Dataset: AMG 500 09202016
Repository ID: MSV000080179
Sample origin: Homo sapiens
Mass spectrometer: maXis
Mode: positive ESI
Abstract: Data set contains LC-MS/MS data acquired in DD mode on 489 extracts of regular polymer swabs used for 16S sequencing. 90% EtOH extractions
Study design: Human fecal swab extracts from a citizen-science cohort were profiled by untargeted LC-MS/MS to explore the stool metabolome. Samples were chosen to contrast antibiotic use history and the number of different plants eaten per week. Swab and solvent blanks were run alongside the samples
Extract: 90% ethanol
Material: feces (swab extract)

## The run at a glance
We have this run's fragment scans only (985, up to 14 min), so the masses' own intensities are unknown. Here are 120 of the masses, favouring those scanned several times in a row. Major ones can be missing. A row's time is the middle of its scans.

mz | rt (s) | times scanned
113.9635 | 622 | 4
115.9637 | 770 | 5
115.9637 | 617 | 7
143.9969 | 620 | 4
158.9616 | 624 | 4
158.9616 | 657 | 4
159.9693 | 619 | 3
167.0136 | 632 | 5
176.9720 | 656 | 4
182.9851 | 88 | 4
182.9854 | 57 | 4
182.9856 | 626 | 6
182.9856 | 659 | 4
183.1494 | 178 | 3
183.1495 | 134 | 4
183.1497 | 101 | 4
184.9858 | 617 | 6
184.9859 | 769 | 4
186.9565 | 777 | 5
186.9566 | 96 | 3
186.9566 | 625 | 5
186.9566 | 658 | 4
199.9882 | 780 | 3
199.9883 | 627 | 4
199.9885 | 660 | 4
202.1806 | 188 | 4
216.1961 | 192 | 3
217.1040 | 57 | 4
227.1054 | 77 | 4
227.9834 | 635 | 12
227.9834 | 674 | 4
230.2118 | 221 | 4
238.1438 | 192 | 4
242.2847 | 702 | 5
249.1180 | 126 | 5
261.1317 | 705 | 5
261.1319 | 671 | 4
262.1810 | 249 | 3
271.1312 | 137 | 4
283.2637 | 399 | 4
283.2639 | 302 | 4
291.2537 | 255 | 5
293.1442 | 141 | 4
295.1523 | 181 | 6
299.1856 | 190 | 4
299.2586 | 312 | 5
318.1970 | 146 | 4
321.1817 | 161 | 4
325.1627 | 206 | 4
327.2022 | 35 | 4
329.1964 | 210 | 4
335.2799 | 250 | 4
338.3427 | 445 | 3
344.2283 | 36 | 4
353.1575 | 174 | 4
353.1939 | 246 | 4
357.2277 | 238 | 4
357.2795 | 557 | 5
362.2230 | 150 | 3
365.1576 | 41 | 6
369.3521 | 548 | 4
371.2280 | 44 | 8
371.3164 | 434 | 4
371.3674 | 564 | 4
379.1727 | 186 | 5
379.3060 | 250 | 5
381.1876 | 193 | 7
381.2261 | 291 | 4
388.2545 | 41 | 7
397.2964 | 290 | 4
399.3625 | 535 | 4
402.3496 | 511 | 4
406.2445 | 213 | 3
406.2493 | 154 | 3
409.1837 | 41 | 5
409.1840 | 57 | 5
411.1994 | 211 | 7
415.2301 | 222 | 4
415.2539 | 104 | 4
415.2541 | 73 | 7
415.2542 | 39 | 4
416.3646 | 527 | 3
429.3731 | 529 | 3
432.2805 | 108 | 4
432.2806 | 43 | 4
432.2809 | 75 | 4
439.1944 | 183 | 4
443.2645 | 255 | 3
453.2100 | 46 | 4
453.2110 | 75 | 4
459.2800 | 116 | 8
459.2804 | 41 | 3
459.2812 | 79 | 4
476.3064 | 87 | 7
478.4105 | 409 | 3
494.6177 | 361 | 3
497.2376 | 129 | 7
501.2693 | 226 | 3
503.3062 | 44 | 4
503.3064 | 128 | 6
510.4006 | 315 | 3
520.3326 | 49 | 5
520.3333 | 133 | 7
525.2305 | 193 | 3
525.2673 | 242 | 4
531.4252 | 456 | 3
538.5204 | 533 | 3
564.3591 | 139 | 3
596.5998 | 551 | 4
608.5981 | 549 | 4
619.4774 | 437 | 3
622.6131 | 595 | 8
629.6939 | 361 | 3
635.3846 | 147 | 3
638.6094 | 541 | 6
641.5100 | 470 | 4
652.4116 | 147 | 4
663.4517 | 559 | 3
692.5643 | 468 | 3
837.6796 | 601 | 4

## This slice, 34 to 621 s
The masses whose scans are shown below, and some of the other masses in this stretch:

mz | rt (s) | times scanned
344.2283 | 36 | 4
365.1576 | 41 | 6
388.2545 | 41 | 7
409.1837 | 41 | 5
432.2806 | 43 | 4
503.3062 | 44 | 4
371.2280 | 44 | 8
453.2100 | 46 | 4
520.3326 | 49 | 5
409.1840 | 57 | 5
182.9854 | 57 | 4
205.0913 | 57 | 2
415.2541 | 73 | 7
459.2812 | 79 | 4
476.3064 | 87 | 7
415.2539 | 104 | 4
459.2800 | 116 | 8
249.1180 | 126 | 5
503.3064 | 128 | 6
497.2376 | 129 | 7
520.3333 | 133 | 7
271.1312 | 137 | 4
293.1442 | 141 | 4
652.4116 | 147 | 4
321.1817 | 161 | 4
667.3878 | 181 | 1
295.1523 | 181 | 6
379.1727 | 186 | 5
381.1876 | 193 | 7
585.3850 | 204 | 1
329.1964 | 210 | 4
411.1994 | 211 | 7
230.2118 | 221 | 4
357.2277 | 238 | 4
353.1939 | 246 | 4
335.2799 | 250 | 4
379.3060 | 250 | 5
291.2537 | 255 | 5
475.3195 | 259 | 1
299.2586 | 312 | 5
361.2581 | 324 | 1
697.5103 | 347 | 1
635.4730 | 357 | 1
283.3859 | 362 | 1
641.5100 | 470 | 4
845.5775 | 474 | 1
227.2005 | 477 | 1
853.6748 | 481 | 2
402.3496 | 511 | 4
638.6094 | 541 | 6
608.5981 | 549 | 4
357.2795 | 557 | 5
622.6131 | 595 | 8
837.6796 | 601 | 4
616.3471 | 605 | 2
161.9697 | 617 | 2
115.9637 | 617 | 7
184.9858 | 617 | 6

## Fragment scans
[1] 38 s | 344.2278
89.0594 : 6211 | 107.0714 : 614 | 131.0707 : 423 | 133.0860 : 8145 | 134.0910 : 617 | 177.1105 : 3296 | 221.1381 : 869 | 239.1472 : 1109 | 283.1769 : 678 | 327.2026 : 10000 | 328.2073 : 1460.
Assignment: heptaethylene glycol, OCCOCCOCCOCCOCCOCCOCCO or a close isomer (C14H30O8, [M+NH4]+). Class: Organooxygen compounds.
Annotated peaks:
- m/z 327.2026 C14H31O8+ loss of NH3
- m/z 239.1472 C10H23O6+ loss of C4H11NO2
- m/z 133.0860 C6H13O3+
- m/z 131.0707 C6H11O3+
- m/z 89.0594 C4H9O2+
Ranked candidates for C14H30O8 [M+NH4]+:
- heptaethylene glycol, OCCOCCOCCOCCOCCOCCOCCO, p=47%
- something else, p=53%

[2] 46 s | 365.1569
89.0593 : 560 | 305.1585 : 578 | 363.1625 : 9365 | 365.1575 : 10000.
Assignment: Comes out with scan 1, and the two masses fit one molecule, C14H30O8, as [M+NH4]+ there and [M+K]+ here. The ion is then C14H30KO8+.

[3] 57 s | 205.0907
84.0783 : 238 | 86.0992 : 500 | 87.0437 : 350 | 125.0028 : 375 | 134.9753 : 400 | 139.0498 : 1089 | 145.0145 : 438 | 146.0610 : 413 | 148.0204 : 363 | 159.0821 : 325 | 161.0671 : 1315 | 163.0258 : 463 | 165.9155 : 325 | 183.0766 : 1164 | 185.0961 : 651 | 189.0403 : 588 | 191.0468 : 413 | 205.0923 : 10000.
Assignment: Fragments with one fitting formula: 87.0437 C4H7O2+.

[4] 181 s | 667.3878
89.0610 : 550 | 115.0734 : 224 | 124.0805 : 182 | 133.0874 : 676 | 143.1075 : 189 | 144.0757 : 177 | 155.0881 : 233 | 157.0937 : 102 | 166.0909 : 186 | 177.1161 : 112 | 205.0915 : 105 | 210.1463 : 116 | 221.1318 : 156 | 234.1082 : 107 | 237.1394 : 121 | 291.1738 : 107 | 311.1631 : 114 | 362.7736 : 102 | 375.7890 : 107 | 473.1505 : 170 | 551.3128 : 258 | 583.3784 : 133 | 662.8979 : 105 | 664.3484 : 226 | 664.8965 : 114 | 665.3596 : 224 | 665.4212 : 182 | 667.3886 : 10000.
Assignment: Composition C30H60NaO14+; not identified further. Another ion of the same compound would help confirm this.

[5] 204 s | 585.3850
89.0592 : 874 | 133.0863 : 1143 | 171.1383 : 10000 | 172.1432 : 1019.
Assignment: [M+H]+ of C28H56O12; best candidate, uncertain: CCCCCCCC(=O)OCCOCCOCCOCCOCCOCCOCCOCCOCCOCCO.
Annotated peaks:
- m/z 171.1383 C10H19O2+
- m/z 133.0863 C6H13O3+
- m/z 89.0592 C4H9O2+
Ranked candidates for C28H56O12 [M+H]+:
- CCCCCCCC(=O)OCCOCCOCCOCCOCCOCCOCCOCCOCCOCCO, p=55%
- CCCCC(CC)C(=O)OCCOCCOCCOCCOCCOCCOCCOCCOCCOCCO, p=11%
- something else, p=34%

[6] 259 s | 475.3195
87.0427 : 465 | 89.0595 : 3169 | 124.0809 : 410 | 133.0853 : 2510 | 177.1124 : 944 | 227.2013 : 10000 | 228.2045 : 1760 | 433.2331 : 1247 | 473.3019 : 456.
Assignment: Ion formula probably C30H44NaO3+. Another ion of the same compound would help confirm this.
Annotated peaks:
- m/z 227.2013 C14H27O2+

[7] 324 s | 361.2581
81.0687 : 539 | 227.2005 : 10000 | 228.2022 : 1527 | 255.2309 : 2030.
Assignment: Ranked ion formulas (unconfirmed): C19H37O6+, score 0.55. Top candidate: [M+H]+ of C19H36O6. If C19H37O6+: fragments: 255.2309 C16H31O2+, 227.2005 C14H27O2+.

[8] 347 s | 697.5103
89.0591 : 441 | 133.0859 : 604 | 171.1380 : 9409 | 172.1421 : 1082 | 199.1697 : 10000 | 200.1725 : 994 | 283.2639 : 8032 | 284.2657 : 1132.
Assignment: Ion formula probably C36H73O12+.
Annotated peaks:
- m/z 283.2639 C18H35O2+
- m/z 199.1697 C12H23O2+
- m/z 171.1380 C10H19O2+
- m/z 133.0859 C6H13O3+
- m/z 89.0591 C4H9O2+
Ranked candidates for C36H72O12 [M+H]+:
- CCCCCCCCCCCCCCCC(=O)OCCOCCOCCOCCOCCOCCOCCOCCOCCOCCO, p=35%
- CCCCCCCCOCCOCCOCCOCCOCCOCCOCCOCCOCCOCCOC(=O)CCCCCCC, p=9%
- CCCCCCCCCC(=O)OCCOCCOCCOCCOCCOCCOCCOCCOCCOCCOCCCCCC, p=7%
- something else, p=49%

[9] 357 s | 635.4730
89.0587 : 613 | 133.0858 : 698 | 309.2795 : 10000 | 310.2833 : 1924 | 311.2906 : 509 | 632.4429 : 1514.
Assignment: Tentatively CCCCCCCCC=CCCCCCCCC(=O)OCCOCCOCCOCCOCCOCCOCCOCCO or a related isomer (C34H66O10, [M+H]+). Class: Fatty Acyls.
Annotated peaks:
- m/z 309.2795 C20H37O2+

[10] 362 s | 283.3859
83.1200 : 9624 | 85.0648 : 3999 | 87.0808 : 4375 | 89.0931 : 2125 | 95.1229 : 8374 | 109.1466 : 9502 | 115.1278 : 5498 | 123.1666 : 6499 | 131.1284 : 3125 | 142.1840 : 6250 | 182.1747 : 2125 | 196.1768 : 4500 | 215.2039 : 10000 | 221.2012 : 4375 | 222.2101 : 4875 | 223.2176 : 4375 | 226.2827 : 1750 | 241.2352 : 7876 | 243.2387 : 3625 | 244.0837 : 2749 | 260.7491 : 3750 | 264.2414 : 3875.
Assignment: Unassigned.

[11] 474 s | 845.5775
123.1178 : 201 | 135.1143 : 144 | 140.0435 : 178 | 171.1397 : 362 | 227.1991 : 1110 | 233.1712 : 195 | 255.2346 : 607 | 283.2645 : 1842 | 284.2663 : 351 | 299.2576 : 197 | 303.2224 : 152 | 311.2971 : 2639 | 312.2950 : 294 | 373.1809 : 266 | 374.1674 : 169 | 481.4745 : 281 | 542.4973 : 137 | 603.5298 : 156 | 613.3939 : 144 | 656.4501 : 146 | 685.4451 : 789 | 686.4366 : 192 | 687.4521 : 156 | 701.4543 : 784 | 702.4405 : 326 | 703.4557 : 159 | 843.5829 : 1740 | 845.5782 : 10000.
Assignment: Ion formula probably C44H86KO12+. Another ion of the same compound would help confirm this.

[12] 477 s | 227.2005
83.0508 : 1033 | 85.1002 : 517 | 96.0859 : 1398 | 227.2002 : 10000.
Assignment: Composition C14H27O2+; not identified further. A better scan would help confirm this.

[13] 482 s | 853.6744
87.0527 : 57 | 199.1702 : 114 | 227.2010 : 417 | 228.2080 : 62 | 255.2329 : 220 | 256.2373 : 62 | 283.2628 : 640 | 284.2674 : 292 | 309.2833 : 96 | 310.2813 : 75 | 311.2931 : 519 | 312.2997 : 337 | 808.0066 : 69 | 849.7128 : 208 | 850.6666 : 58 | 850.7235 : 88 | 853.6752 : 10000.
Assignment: Likely CCCCCCCCCCCCCCCCCC(=O)OCCOCCOCCOCCOCCOCCOCCOC(=O)CCCCCCCCCCCCCCC or a close isomer (C48H94O10, [M+Na]+). Class: Glycerolipids. Another ion of the same compound would help confirm this.
Annotated peaks:
- m/z 853.6752 C48H94NaO10+ (precursor)
- m/z 311.2931 C20H39O2+
- m/z 283.2628 C18H35O2+
- m/z 255.2329 C16H31O2+
- m/z 227.2010 C14H27O2+
- m/z 199.1702 C12H23O2+

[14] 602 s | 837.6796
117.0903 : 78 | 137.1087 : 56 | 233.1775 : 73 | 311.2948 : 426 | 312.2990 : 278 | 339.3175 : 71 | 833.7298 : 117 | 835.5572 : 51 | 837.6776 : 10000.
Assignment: Ion formula probably C48H94NaO9+. Another ion of the same compound would help confirm this.

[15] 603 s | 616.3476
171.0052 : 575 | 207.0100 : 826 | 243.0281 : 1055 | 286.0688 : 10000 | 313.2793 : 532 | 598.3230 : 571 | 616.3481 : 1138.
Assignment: Ion C27H55NO12P+, likely [M+H]+ of C27H54NO12P; structure open. Class: Glycerophospholipids.
Annotated peaks:
- m/z 616.3481 C27H55NO12P+ (precursor)
- m/z 243.0281 C13H7O5+
- m/z 171.0052 C3H8O6P+

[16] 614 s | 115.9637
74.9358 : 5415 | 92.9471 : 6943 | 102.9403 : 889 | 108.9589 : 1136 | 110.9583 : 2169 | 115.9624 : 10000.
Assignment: Reads as inorganic or metal-containing ion.

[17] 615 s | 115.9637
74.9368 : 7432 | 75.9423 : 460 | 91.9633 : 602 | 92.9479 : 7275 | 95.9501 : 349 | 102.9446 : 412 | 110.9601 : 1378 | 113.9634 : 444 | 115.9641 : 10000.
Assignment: Reads as inorganic or metal-containing ion.

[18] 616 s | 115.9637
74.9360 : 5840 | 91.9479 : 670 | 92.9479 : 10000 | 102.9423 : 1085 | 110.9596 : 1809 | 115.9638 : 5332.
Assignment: Reads as inorganic or metal-containing ion.

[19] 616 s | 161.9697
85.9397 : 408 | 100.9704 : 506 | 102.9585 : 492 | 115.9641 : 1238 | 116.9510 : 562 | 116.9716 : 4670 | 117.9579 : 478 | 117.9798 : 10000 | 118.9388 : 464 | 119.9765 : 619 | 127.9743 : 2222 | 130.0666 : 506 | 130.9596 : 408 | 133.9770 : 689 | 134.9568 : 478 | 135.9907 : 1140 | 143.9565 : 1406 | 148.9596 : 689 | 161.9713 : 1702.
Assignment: Reads as inorganic or metal-containing ion.

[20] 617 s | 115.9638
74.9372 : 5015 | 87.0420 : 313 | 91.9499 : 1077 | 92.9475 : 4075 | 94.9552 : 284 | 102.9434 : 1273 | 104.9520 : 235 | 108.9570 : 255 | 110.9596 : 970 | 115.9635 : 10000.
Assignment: Reads as inorganic or metal-containing ion.

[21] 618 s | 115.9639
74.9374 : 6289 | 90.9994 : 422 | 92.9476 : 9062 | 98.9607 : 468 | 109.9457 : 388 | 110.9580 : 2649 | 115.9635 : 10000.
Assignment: Reads as inorganic or metal-containing ion.

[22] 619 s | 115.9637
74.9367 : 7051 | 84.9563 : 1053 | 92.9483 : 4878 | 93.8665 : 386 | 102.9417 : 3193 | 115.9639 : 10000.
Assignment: Reads as inorganic or metal-containing ion. A better scan would help confirm this.

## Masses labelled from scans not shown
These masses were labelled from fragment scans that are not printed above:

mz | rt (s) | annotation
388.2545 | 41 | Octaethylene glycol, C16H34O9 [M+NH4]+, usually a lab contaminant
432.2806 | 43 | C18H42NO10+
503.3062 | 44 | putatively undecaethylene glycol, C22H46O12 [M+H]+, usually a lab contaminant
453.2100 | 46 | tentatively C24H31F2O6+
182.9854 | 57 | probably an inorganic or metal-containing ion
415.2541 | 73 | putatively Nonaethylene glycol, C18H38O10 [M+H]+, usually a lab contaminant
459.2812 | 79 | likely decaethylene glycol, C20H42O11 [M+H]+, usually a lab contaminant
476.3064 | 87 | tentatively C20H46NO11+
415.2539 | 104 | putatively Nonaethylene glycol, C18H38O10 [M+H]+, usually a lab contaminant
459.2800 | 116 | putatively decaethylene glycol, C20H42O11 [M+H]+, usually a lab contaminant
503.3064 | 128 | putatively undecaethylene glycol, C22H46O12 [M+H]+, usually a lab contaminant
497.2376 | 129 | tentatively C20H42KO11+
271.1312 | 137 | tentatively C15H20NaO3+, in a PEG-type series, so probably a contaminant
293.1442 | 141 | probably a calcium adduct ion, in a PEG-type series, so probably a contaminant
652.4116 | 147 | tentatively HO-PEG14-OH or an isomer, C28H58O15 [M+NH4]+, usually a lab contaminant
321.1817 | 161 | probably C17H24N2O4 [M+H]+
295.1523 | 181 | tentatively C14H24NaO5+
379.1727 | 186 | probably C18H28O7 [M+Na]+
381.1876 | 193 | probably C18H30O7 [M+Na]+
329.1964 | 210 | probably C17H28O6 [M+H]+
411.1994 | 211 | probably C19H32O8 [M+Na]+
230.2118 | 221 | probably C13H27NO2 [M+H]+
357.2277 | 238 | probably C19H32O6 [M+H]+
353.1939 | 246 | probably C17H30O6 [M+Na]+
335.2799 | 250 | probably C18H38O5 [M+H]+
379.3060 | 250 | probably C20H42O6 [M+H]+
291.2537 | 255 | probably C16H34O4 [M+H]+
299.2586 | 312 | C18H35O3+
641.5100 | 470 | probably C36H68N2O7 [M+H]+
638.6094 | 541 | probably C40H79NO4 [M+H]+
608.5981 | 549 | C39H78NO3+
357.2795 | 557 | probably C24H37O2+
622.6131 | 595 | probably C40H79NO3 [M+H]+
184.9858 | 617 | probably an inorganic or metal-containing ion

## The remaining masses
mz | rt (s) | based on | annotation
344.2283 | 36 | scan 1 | heptaethylene glycol or an isomer, C14H30O8 [M+NH4]+, usually a lab contaminant
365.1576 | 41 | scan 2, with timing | probably [M+K]+ of the molecule that gives 344.2283 (heptaethylene glycol or an isomer), usually a lab contaminant
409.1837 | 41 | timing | probably [M+K]+ of the molecule that gives 388.2545 (Octaethylene glycol), usually a lab contaminant
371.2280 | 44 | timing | probably [M+H]+ of the molecule that gives 388.2545 (Octaethylene glycol), usually a lab contaminant
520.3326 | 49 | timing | probably [M+NH4]+ of the molecule that gives 503.3062 (putatively undecaethylene glycol), usually a lab contaminant
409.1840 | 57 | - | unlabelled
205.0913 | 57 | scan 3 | unlabelled
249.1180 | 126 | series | likely an ethoxylated polymer, one of a series 44.026 Da apart in neutral mass
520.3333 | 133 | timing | probably [M+NH4]+ of the molecule that gives 503.3064 (putatively undecaethylene glycol), usually a lab contaminant
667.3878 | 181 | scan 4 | probably C30H60NaO14+
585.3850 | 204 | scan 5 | tentatively CCCCCCCC(=O)OCCOCCOCCOCCOCCOCCOCCOCCOCCOCCO, C28H56O12 [M+H]+, usually a lab contaminant
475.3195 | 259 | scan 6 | tentatively C30H44NaO3+
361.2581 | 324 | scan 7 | unlabelled
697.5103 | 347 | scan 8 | tentatively C36H73O12+
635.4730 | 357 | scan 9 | tentatively CCCCCCCCC=CCCCCCCCC(=O)OCCOCCOCCOCCOCCOCCOCCOCCO or an isomer, C34H66O10 [M+H]+, usually a lab contaminant
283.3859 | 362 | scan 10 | unlabelled
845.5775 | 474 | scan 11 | tentatively C44H86KO12+
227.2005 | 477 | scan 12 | probably C14H27O2+
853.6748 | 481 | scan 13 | likely CCCCCCCCCCCCCCCCCC(=O)OCCOCCOCCOCCOCCOCCOCCOC(=O)CCCCCCCCCCCCCCC or an isomer, C48H94O10 [M+Na]+, usually a lab contaminant
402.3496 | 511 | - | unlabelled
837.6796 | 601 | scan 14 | tentatively C48H94NaO9+
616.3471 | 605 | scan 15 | probably C27H54NO12P [M+H]+
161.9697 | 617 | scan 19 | probably an inorganic or metal-containing ion
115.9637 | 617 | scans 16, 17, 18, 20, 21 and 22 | probably an inorganic or metal-containing ion

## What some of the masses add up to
- At 36 s, 2 masses probably come from one molecule, heptaethylene glycol or an isomer (C14H30O8), usually a lab contaminant: 344.2283 [M+NH4]+ and 365.1576 [M+K]+.
- At 41 s, 3 masses probably come from one molecule, Octaethylene glycol (C16H34O9), usually a lab contaminant: 388.2545 [M+NH4]+, 371.2280 [M+H]+ and 409.1837 [M+K]+.
- At 44 s, 2 masses probably come from one molecule, putatively undecaethylene glycol (C22H46O12), usually a lab contaminant: 503.3062 [M+H]+ and 520.3326 [M+NH4]+.
- At 128 s, 2 masses probably come from one molecule, putatively undecaethylene glycol (C22H46O12), usually a lab contaminant: 503.3064 [M+H]+ and 520.3333 [M+NH4]+.